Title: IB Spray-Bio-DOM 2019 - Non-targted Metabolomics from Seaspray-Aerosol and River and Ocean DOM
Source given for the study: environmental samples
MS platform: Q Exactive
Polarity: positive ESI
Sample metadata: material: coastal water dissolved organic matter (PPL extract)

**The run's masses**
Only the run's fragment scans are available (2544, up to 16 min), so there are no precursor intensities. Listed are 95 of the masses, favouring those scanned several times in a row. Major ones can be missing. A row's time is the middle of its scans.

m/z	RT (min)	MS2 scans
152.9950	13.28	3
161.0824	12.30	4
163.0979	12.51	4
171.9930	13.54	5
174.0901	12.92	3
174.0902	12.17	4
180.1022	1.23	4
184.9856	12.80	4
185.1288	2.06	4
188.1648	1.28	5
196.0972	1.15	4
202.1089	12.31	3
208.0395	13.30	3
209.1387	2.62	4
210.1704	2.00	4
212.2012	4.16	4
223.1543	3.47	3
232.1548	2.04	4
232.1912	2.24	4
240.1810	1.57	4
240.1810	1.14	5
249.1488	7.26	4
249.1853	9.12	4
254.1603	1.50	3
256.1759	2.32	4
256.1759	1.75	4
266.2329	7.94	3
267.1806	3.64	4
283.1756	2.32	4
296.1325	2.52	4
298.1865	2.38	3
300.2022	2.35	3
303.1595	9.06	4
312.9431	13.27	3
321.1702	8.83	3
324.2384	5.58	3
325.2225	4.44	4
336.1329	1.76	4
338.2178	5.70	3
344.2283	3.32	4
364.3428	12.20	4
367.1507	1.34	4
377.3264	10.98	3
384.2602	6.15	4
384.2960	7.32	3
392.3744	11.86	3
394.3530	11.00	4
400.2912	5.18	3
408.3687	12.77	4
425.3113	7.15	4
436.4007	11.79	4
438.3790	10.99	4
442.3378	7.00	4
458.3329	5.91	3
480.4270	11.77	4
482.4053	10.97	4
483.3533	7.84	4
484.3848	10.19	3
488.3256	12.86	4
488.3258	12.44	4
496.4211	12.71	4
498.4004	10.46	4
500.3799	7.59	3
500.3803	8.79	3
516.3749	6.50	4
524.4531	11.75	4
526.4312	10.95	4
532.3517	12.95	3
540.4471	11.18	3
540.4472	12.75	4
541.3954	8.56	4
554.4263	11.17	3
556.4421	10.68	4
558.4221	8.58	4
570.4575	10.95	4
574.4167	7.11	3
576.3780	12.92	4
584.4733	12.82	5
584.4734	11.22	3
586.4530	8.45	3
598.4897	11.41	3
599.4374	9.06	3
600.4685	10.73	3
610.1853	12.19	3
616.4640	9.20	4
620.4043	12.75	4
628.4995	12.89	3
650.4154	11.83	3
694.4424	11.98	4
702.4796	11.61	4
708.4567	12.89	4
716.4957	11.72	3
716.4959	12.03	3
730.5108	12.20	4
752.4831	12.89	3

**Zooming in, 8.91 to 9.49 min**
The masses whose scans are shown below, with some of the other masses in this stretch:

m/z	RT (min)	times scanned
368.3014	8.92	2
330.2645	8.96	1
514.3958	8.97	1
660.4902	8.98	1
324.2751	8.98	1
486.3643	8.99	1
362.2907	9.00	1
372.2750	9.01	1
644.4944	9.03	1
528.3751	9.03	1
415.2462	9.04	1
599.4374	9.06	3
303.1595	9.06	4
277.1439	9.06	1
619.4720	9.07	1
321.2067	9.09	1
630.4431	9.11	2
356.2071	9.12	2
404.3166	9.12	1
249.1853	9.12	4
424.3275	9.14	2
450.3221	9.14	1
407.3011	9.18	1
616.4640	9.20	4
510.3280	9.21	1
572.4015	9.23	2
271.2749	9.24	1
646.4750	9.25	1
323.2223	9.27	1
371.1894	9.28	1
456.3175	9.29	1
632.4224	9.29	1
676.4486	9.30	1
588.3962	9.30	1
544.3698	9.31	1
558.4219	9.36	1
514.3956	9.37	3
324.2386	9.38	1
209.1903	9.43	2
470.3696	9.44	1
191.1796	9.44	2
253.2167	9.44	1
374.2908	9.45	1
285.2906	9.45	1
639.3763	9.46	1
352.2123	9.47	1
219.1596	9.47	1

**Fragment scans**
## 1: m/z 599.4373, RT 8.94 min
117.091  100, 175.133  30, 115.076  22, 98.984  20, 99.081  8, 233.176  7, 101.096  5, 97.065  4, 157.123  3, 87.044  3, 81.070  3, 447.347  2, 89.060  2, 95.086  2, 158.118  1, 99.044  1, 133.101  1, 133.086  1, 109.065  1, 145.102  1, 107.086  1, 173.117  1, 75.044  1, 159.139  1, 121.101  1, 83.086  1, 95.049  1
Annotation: Tentatively PPG (10), CC(O)COC(C)COC(C)COC(C)COC(C)COC(C)COC(C)COC(C)COC(C)COC(C)CO (C30H62O11, [M+H]+).
Annotated peaks: 99.081 C6H11O+; 101.096 C6H13O+; 115.076 C6H11O2+; 117.091 C6H13O2+; 175.133 C9H19O3+; 233.176 C12H25O4+
Candidates for C30H62O11 [M+H]+, with the chance of each: PPG (10), CC(O)COC(C)COC(C)COC(C)COC(C)COC(C)COC(C)COC(C)COC(C)COC(C)CO, p=0.50; CC(O)COC(C)COC(C)COC(C)COC(C)COCC(C)OCC(C)OCC(C)OCC(C)OCC(C)O, p=0.09; other, p=0.41

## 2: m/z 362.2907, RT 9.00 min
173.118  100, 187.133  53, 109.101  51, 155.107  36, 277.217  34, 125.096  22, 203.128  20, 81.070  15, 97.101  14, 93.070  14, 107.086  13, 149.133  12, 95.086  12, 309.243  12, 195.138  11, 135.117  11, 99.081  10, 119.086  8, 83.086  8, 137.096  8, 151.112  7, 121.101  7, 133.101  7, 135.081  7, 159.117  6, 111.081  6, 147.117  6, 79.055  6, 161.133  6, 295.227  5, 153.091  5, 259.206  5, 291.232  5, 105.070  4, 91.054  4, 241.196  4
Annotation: Likely formula C19H36O5 ([M+NH4]+, ion C19H40NO5+).
Annotated peaks: 79.055 C6H7+; 81.070 C6H9+; 83.086 C6H11+; 91.054 C7H7+; 93.070 C7H9+; 95.086 C7H11+; 97.101 C7H13+; 99.081 C6H11O+; 105.070 C8H9+; 107.086 C8H11+; 109.101 C8H13+; 111.081 C7H11O+; 119.086 C9H11+; 121.101 C9H13+; 125.096 C8H13O+; 135.081 C9H11O+; 135.117 C10H15+; 137.096 C9H13O+; 147.117 C11H15+; 149.133 C11H17+; 151.112 C10H15O+; 153.091 C9H13O2+; 155.107 C9H15O2+; 159.117 C12H15+; 161.133 C12H17+; 173.118 C9H17O3+; 187.133 C10H19O3+; 195.138 C12H19O2+; 203.128 C10H19O4+; 259.206 C18H27O+; 277.217 C18H29O2+; 291.232 C19H31O2+; 295.227 C18H31O3+; 309.243 C19H33O3+ loss of 2 H2O + NH3

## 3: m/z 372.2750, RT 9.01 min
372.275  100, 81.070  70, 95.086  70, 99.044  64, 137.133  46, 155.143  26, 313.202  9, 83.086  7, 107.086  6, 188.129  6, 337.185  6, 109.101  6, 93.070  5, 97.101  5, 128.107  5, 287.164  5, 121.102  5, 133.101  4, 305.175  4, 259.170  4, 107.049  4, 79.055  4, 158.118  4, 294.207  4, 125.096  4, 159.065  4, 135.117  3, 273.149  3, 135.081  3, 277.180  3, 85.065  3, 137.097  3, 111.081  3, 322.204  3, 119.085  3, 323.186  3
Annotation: Composition C20H38NO5+; not identified further.
Annotated peaks: 79.055 C6H7+; 81.070 C6H9+; 83.086 C6H11+; 85.065 C5H9O+; 93.070 C7H9+; 95.086 C7H11+; 97.101 C7H13+; 99.044 C5H7O2+; 107.049 C7H7O+; 107.086 C8H11+; 109.101 C8H13+; 111.081 C7H11O+; 119.085 C9H11+; 121.102 C9H13+; 125.096 C8H13O+; 128.107 C7H14NO+; 135.081 C9H11O+; 135.117 C10H15+; 137.097 C9H13O+; 137.133 C10H17+; 155.143 C10H19O+; 158.118 C8H16NO2+; 159.065 C7H11O4+; 188.129 C9H18NO3+; 259.170 C17H23O2+; 277.180 C17H25O3+; 294.207 C17H28NO3+; 313.202 C17H29O5+ loss of C3H9N; 372.275 C20H38NO5+ (precursor)

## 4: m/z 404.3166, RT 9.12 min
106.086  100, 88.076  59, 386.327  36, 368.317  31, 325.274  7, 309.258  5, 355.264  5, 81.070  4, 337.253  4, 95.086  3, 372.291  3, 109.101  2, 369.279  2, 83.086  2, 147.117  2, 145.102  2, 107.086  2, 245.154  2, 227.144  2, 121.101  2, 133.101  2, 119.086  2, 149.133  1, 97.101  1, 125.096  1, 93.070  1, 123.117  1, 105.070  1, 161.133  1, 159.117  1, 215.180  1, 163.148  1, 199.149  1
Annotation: Tentative composition C25H42NO3+.
Annotated peaks: 309.258 C23H33+; 325.274 C20H37O3+ loss of C5H5N; 355.264 C24H35O2+

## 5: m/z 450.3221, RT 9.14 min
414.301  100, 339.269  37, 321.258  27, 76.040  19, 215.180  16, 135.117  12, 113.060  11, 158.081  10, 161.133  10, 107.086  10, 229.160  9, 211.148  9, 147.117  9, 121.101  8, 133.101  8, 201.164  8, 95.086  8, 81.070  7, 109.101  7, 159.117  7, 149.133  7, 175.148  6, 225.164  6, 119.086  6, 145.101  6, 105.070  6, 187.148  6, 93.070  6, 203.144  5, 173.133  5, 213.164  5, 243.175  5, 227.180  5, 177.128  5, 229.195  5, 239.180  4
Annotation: [M+H]+ of C26H43NO5: Glycoursodeoxycholic acid, CC(CCC(=O)NCC(=O)O)C1CCC2C3C(O)CC4CC(O)CCC4(C)C3CCC12C, or an isomer much like it.
Annotated peaks: 76.040 C2H6NO2+; 81.070 C6H9+; 93.070 C7H9+; 95.086 C7H11+; 105.070 C8H9+; 107.086 C8H11+; 109.101 C8H13+; 113.060 C6H9O2+; 119.086 C9H11+; 121.101 C9H13+; 135.117 C10H15+; 145.101 C11H13+; 147.117 C11H15+; 149.133 C11H17+; 158.081 C7H12NO3+; 159.117 C12H15+; 161.133 C12H17+; 173.133 C13H17+; 175.148 C13H19+; 177.128 C12H17O+; 187.148 C14H19+; 201.164 C15H21+; 203.144 C14H19O+; 211.148 C16H19+; 213.164 C16H21+; 215.180 C16H23+; 225.164 C17H21+; 227.180 C17H23+; 229.160 C16H21O+; 229.195 C17H25+; 239.180 C18H23+; 243.175 C17H23O+; 321.258 C24H33+; 339.269 C24H35O+; 414.301 C26H40NO3+ loss of 2 H2O

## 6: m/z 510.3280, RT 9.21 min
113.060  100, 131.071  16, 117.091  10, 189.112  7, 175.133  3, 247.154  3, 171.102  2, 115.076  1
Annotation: Likely formula C24H44O10 ([M+NH4]+, ion C24H48NO10+).
Annotated peaks: 113.060 C6H9O2+; 117.091 C6H13O2+; 131.071 C6H11O3+; 189.112 C9H17O4+

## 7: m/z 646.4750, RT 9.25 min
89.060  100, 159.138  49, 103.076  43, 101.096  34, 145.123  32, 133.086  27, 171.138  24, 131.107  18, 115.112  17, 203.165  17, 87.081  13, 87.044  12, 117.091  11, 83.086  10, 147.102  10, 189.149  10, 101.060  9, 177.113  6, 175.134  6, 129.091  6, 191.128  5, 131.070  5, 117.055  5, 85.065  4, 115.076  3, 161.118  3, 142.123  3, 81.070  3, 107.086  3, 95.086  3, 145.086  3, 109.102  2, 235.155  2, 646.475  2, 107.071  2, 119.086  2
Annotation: Likely formula C31H64O12 ([M+NH4]+, ion C31H68NO12+).
Annotated peaks: 83.086 C6H11+; 87.044 C4H7O2+; 87.081 C5H11O+; 89.060 C4H9O2+; 101.060 C5H9O2+; 101.096 C6H13O+; 103.076 C5H11O2+; 115.112 C7H15O+; 117.055 C5H9O3+; 117.091 C6H13O2+; 129.091 C7H13O2+; 131.070 C6H11O3+; 131.107 C7H15O2+; 145.123 C8H17O2+; 147.102 C7H15O3+; 159.138 C9H19O2+; 171.138 C10H19O2+; 175.134 C9H19O3+; 177.113 C8H17O4+; 189.149 C10H21O3+; 191.128 C9H19O4+; 203.165 C11H23O3+; 646.475 C31H68NO12+ (precursor)

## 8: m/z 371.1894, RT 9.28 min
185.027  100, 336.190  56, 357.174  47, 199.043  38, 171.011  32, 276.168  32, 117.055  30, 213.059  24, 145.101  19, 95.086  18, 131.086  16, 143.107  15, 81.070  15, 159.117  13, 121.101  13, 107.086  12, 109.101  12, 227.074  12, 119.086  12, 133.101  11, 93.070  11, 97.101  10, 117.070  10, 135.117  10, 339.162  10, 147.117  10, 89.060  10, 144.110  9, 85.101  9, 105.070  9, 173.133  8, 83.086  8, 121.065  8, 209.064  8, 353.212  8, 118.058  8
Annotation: Likely formula C19H30O5S ([M+H]+, ion C19H31O5S+). Class: Benzene and substituted derivatives.
Annotated peaks: 81.070 C6H9+; 83.086 C6H11+; 85.101 C6H13+; 93.070 C7H9+; 95.086 C7H11+; 97.101 C7H13+; 105.070 C8H9+; 107.086 C8H11+; 109.101 C8H13+; 117.055 C5H9O3+; 117.070 C9H9+; 119.086 C9H11+; 121.065 C8H9O+; 121.101 C9H13+; 131.086 C10H11+; 135.117 C10H15+; 143.107 C8H15O2+; 145.101 C11H13+; 147.117 C11H15+; 159.117 C12H15+; 171.011 C7H7O3S+; 173.133 C13H17+; 185.027 C8H9O3S+; 199.043 C9H11O3S+; 209.064 C11H13O2S+; 213.059 C10H13O3S+; 227.074 C11H15O3S+; 339.162 C18H27O4S+ loss of CH4O; 357.174 C18H29O5S+ loss of CH2

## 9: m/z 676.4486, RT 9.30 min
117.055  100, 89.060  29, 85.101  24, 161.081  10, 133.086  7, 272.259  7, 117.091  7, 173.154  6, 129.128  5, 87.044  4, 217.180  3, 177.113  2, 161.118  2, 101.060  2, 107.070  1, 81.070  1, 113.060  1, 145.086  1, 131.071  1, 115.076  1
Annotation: Likely formula C31H62O14 ([M+NH4]+, ion C31H66NO14+).
Annotated peaks: 85.101 C6H13+; 87.044 C4H7O2+; 89.060 C4H9O2+; 117.055 C5H9O3+; 117.091 C6H13O2+; 129.128 C8H17O+; 161.081 C7H13O4+; 173.154 C10H21O2+; 272.259 C16H34NO2+
Candidates for C31H62O14 [M+NH4]+, with the chance of each: CCCCCCOCCOCCOCCOCCOCCOCCOCCOCCOCCOCCOCCOCC(=O)OC, p=0.35; CCCCCCOCCOCCOCCOCCOCCOCCOCCOCCOCCOCCOCCOCCC(=O)O, p=0.08; other, p=0.57

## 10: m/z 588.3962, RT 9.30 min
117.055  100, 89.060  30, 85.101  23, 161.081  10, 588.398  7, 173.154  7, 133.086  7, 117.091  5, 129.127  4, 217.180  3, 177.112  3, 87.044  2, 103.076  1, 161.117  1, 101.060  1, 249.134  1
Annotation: Likely formula C27H54O12 ([M+NH4]+, ion C27H58NO12+).
Annotated peaks: 85.101 C6H13+; 89.060 C4H9O2+; 117.055 C5H9O3+; 117.091 C6H13O2+; 129.127 C8H17O+; 161.081 C7H13O4+; 173.154 C10H21O2+; 588.398 C27H58NO12+ (precursor)
Candidates for C27H54O12 [M+NH4]+, with the chance of each: CCCCCCOCCOCCOCCOCCOCCOCCOCCOCCOCCOCC(=O)OC, p=0.20; CCCCCCOCCOCCOCCOCCOCCOCCOCCOCCOCCOCCC(=O)O, p=0.08; other, p=0.72

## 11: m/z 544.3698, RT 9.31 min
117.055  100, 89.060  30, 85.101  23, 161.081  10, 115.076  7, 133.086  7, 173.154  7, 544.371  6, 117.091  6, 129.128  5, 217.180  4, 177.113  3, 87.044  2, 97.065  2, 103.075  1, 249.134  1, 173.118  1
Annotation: Likely formula C25H50O11 ([M+NH4]+, ion C25H54NO11+). Class: Carboxylic acids and derivatives.
Annotated peaks: 85.101 C6H13+; 89.060 C4H9O2+; 115.076 C6H11O2+; 117.055 C5H9O3+; 117.091 C6H13O2+; 129.128 C8H17O+; 161.081 C7H13O4+; 173.154 C10H21O2+; 544.371 C25H54NO11+ (precursor)
Candidates for C25H50O11 [M+NH4]+, with the chance of each: CCCCCCOCCOCCOCCOCCOCCOCCOCCOCCOCC(=O)OC, p=0.49; CCCCCCOCCOCCOCCOCCOCCOCCOCCOCCOCCC(=O)O, p=0.14; other, p=0.37

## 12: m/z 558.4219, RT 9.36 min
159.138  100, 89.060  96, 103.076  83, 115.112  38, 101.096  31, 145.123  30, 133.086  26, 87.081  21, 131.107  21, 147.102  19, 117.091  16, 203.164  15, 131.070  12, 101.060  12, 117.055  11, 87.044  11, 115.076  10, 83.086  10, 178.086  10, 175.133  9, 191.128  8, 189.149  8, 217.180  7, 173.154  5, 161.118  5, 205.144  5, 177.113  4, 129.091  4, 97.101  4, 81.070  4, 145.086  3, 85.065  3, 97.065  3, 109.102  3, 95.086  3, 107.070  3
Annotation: Likely formula C27H56O10 ([M+NH4]+, ion C27H60NO10+). Class: Organooxygen compounds.
Annotated peaks: 83.086 C6H11+; 87.044 C4H7O2+; 87.081 C5H11O+; 89.060 C4H9O2+; 101.060 C5H9O2+; 101.096 C6H13O+; 103.076 C5H11O2+; 115.076 C6H11O2+; 115.112 C7H15O+; 117.055 C5H9O3+; 117.091 C6H13O2+; 129.091 C7H13O2+; 131.070 C6H11O3+; 131.107 C7H15O2+; 145.123 C8H17O2+; 147.102 C7H15O3+; 159.138 C9H19O2+; 161.118 C8H17O3+; 173.154 C10H21O2+; 175.133 C9H19O3+; 177.113 C8H17O4+; 178.086 C10H12NO2+; 189.149 C10H21O3+; 191.128 C9H19O4+; 203.164 C11H23O3+; 205.144 C10H21O4+; 217.180 C12H25O3+
Candidates for C27H56O10 [M+NH4]+, with the chance of each: CCCCCOCCOCCOCCOCCOCCOCCOCCOCCOCCOCCCC, p=0.11; other, p=0.89

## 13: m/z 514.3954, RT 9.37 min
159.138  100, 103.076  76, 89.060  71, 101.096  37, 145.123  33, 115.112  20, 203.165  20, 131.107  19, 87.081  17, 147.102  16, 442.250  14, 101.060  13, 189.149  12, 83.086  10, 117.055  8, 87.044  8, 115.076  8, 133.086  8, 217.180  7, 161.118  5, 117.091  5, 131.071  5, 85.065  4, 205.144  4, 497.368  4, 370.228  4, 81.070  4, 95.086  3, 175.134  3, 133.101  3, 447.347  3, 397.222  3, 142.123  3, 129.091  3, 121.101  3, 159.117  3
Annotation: Likely formula C25H52O9 ([M+NH4]+, ion C25H56NO9+).
Annotated peaks: 83.086 C6H11+; 85.065 C5H9O+; 87.044 C4H7O2+; 87.081 C5H11O+; 89.060 C4H9O2+; 101.060 C5H9O2+; 101.096 C6H13O+; 103.076 C5H11O2+; 115.076 C6H11O2+; 115.112 C7H15O+; 117.055 C5H9O3+; 117.091 C6H13O2+; 131.071 C6H11O3+; 131.107 C7H15O2+; 145.123 C8H17O2+; 147.102 C7H15O3+; 159.138 C9H19O2+; 161.118 C8H17O3+; 189.149 C10H21O3+; 203.165 C11H23O3+; 217.180 C12H25O3+

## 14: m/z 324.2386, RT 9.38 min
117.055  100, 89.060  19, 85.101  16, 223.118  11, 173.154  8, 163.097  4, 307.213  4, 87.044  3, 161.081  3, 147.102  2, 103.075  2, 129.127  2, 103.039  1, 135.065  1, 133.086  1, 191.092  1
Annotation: Likely formula C15H30O6 ([M+NH4]+, ion C15H34NO6+).
Annotated peaks: 85.101 C6H13+; 89.060 C4H9O2+; 117.055 C5H9O3+; 173.154 C10H21O2+; 223.118 C9H19O6+
Candidates for C15H30O6 [M+NH4]+, with the chance of each: methyl 2-[2-[2-(2-hexoxyethoxy)ethoxy]ethoxy]acetate, CCCCCCOCCOCCOCCOCC(=O)OC (in silico), p=0.22; other, p=0.78

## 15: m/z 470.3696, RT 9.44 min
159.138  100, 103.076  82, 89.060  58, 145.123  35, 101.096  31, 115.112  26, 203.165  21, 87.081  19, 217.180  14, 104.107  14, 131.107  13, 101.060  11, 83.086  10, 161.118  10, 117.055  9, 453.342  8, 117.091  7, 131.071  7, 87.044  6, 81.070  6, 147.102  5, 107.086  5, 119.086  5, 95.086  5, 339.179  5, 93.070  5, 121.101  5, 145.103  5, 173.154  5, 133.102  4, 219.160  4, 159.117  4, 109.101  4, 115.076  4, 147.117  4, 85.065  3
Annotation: Likely formula C23H48O8 ([M+NH4]+, ion C23H52NO8+). Class: Organooxygen compounds.
Annotated peaks: 81.070 C6H9+; 83.086 C6H11+; 87.044 C4H7O2+; 87.081 C5H11O+; 89.060 C4H9O2+; 93.070 C7H9+; 95.086 C7H11+; 101.060 C5H9O2+; 101.096 C6H13O+; 103.076 C5H11O2+; 107.086 C8H11+; 115.112 C7H15O+; 117.055 C5H9O3+; 117.091 C6H13O2+; 119.086 C9H11+; 121.101 C9H13+; 131.071 C6H11O3+; 131.107 C7H15O2+; 145.123 C8H17O2+; 147.102 C7H15O3+; 159.117 C12H15+; 159.138 C9H19O2+; 161.118 C8H17O3+; 173.154 C10H21O2+; 203.165 C11H23O3+; 217.180 C12H25O3+; 219.160 C11H23O4+; 453.342 C23H49O8+ loss of NH3

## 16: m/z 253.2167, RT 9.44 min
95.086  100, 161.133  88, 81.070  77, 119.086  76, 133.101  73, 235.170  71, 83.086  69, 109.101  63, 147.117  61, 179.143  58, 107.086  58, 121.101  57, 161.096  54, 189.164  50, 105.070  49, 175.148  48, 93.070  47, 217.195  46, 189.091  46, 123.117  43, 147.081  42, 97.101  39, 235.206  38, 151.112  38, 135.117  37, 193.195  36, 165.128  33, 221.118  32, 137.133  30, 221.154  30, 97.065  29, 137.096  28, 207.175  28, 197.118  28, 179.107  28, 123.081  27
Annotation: Composition C16H29O2+; not identified further.
Annotated peaks: 81.070 C6H9+; 83.086 C6H11+; 93.070 C7H9+; 95.086 C7H11+; 97.065 C6H9O+; 97.101 C7H13+; 105.070 C8H9+; 107.086 C8H11+; 109.101 C8H13+; 119.086 C9H11+; 121.101 C9H13+; 123.081 C8H11O+; 123.117 C9H15+; 135.117 C10H15+; 137.096 C9H13O+; 137.133 C10H17+; 151.112 C10H15O+; 165.128 C11H17O+ loss of C5H12O; 175.148 C13H19+; 179.143 C12H19O+ loss of C4H10O; 189.164 C14H21+; 193.195 C14H25+ loss of C2H4O2; 207.175 C14H23O+ loss of C2H6O; 217.195 C16H25+ loss of 2 H2O; 235.206 C16H27O+ loss of H2O

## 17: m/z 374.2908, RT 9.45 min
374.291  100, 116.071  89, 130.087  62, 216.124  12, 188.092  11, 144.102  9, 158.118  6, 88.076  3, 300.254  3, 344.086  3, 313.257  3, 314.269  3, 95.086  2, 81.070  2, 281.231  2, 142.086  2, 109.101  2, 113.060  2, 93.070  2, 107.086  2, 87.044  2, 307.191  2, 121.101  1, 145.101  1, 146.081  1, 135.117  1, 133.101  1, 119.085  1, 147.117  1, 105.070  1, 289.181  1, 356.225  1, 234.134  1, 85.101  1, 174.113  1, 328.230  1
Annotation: Likely formula C20H40NO5 ([M]+, ion C20H40NO5+). Class: Carboxylic acids and derivatives.
Annotated peaks: 116.071 C5H10NO2+; 130.087 C6H12NO2+; 144.102 C7H14NO2+; 158.118 C8H16NO2+; 188.092 C8H14NO4+; 216.124 C10H18NO4+; 374.291 C20H40NO5+ (precursor)

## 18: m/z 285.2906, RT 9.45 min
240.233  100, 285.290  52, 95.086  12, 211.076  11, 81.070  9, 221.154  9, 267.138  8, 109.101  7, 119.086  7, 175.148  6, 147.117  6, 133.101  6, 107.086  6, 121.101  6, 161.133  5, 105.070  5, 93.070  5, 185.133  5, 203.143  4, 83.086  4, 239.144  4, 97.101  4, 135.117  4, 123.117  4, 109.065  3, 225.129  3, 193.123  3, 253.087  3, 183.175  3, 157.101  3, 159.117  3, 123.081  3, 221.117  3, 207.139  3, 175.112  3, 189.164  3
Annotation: Likely N-[3-(Dimethylamino)propyl]dodecanamide, CCCCCCCCCCCC(=O)NCCCN(C)C or a close isomer (C17H36N2O, [M+H]+).
Annotated peaks: 81.070 C6H9+; 83.086 C6H11+; 93.070 C7H9+; 95.086 C7H11+; 97.101 C7H13+; 105.070 C8H9+; 107.086 C8H11+; 109.101 C8H13+; 119.086 C9H11+; 121.101 C9H13+; 147.117 C11H15+; 240.233 C15H30NO+ loss of C2H7N; 285.290 C17H37N2O+ (precursor)

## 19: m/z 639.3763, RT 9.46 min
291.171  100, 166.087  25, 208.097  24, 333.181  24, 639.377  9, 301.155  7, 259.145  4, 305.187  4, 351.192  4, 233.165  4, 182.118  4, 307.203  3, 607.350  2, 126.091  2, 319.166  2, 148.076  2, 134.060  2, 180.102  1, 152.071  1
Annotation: By mass alone: 166.087 C9H12NO2+. Candidate ion formulas, none certain: C35H51N4O7+, score 0.30. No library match.

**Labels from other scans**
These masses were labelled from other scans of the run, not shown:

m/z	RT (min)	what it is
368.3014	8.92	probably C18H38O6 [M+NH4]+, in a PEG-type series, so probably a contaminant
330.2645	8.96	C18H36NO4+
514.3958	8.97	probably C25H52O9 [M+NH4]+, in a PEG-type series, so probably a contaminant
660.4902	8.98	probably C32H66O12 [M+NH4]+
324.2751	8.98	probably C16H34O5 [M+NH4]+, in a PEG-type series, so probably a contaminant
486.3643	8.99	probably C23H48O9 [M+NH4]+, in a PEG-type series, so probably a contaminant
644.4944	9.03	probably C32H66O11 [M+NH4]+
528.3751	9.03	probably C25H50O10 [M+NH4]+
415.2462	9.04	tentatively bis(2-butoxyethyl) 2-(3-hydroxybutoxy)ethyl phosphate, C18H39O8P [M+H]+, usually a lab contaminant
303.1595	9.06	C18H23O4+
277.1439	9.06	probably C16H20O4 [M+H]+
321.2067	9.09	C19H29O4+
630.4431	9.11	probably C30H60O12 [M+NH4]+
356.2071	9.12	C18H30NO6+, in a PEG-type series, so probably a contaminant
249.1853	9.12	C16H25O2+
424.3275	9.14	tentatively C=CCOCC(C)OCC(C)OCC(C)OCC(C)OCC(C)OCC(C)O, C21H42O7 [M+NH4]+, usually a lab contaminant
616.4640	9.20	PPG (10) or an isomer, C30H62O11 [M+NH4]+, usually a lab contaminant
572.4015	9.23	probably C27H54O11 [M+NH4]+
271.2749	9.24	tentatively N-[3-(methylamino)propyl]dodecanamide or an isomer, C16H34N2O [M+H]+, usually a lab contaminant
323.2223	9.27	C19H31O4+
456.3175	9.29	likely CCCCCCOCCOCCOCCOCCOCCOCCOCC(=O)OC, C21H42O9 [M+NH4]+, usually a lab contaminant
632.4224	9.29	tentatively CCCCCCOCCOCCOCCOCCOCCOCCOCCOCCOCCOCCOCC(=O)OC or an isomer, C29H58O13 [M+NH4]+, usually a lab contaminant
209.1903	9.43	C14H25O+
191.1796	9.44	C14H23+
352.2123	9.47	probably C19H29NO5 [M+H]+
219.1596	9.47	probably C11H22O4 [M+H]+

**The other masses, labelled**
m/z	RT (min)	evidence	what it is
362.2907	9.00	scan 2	probably C19H36O5 [M+NH4]+
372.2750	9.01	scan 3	C20H38NO5+
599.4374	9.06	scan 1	tentatively PPG (10), C30H62O11 [M+H]+, usually a lab contaminant
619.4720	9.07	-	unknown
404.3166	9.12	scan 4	tentatively C25H42NO3+
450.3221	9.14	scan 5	Glycoursodeoxycholic acid or an isomer, C26H43NO5 [M+H]+
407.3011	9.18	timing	probably [M+H]+ of the molecule that gives 424.3275 (tentatively C=CCOCC(C)OCC(C)OCC(C)OCC(C)OCC(C)OCC(C)O), usually a lab contaminant
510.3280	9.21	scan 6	probably C24H44O10 [M+NH4]+
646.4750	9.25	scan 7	probably C31H64O12 [M+NH4]+, in a PEG-type series, so probably a contaminant
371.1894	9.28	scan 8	probably C19H30O5S [M+H]+
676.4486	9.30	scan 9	probably C31H62O14 [M+NH4]+, in a PEG-type series, so probably a contaminant
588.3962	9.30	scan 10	probably C27H54O12 [M+NH4]+, in a PEG-type series, so probably a contaminant
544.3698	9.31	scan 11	probably C25H50O11 [M+NH4]+, in a PEG-type series, so probably a contaminant
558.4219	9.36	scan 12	probably C27H56O10 [M+NH4]+, in a PEG-type series, so probably a contaminant
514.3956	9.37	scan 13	probably C25H52O9 [M+NH4]+, in a PEG-type series, so probably a contaminant
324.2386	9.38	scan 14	probably C15H30O6 [M+NH4]+, in a PEG-type series, so probably a contaminant
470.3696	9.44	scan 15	probably C23H48O8 [M+NH4]+, in a PEG-type series, so probably a contaminant
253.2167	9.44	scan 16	C16H29O2+
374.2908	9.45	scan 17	probably C20H40NO5 [M]+
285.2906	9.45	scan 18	likely N-[3-(Dimethylamino)propyl]dodecanamide or an isomer, C17H36N2O [M+H]+, usually a lab contaminant
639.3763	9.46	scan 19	unknown

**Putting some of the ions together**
- At 9.14 min, 2 masses probably come from one molecule, tentatively C=CCOCC(C)OCC(C)OCC(C)OCC(C)OCC(C)OCC(C)O (C21H42O7), usually a lab contaminant: 424.3275 [M+NH4]+ and 407.3011 [M+H]+.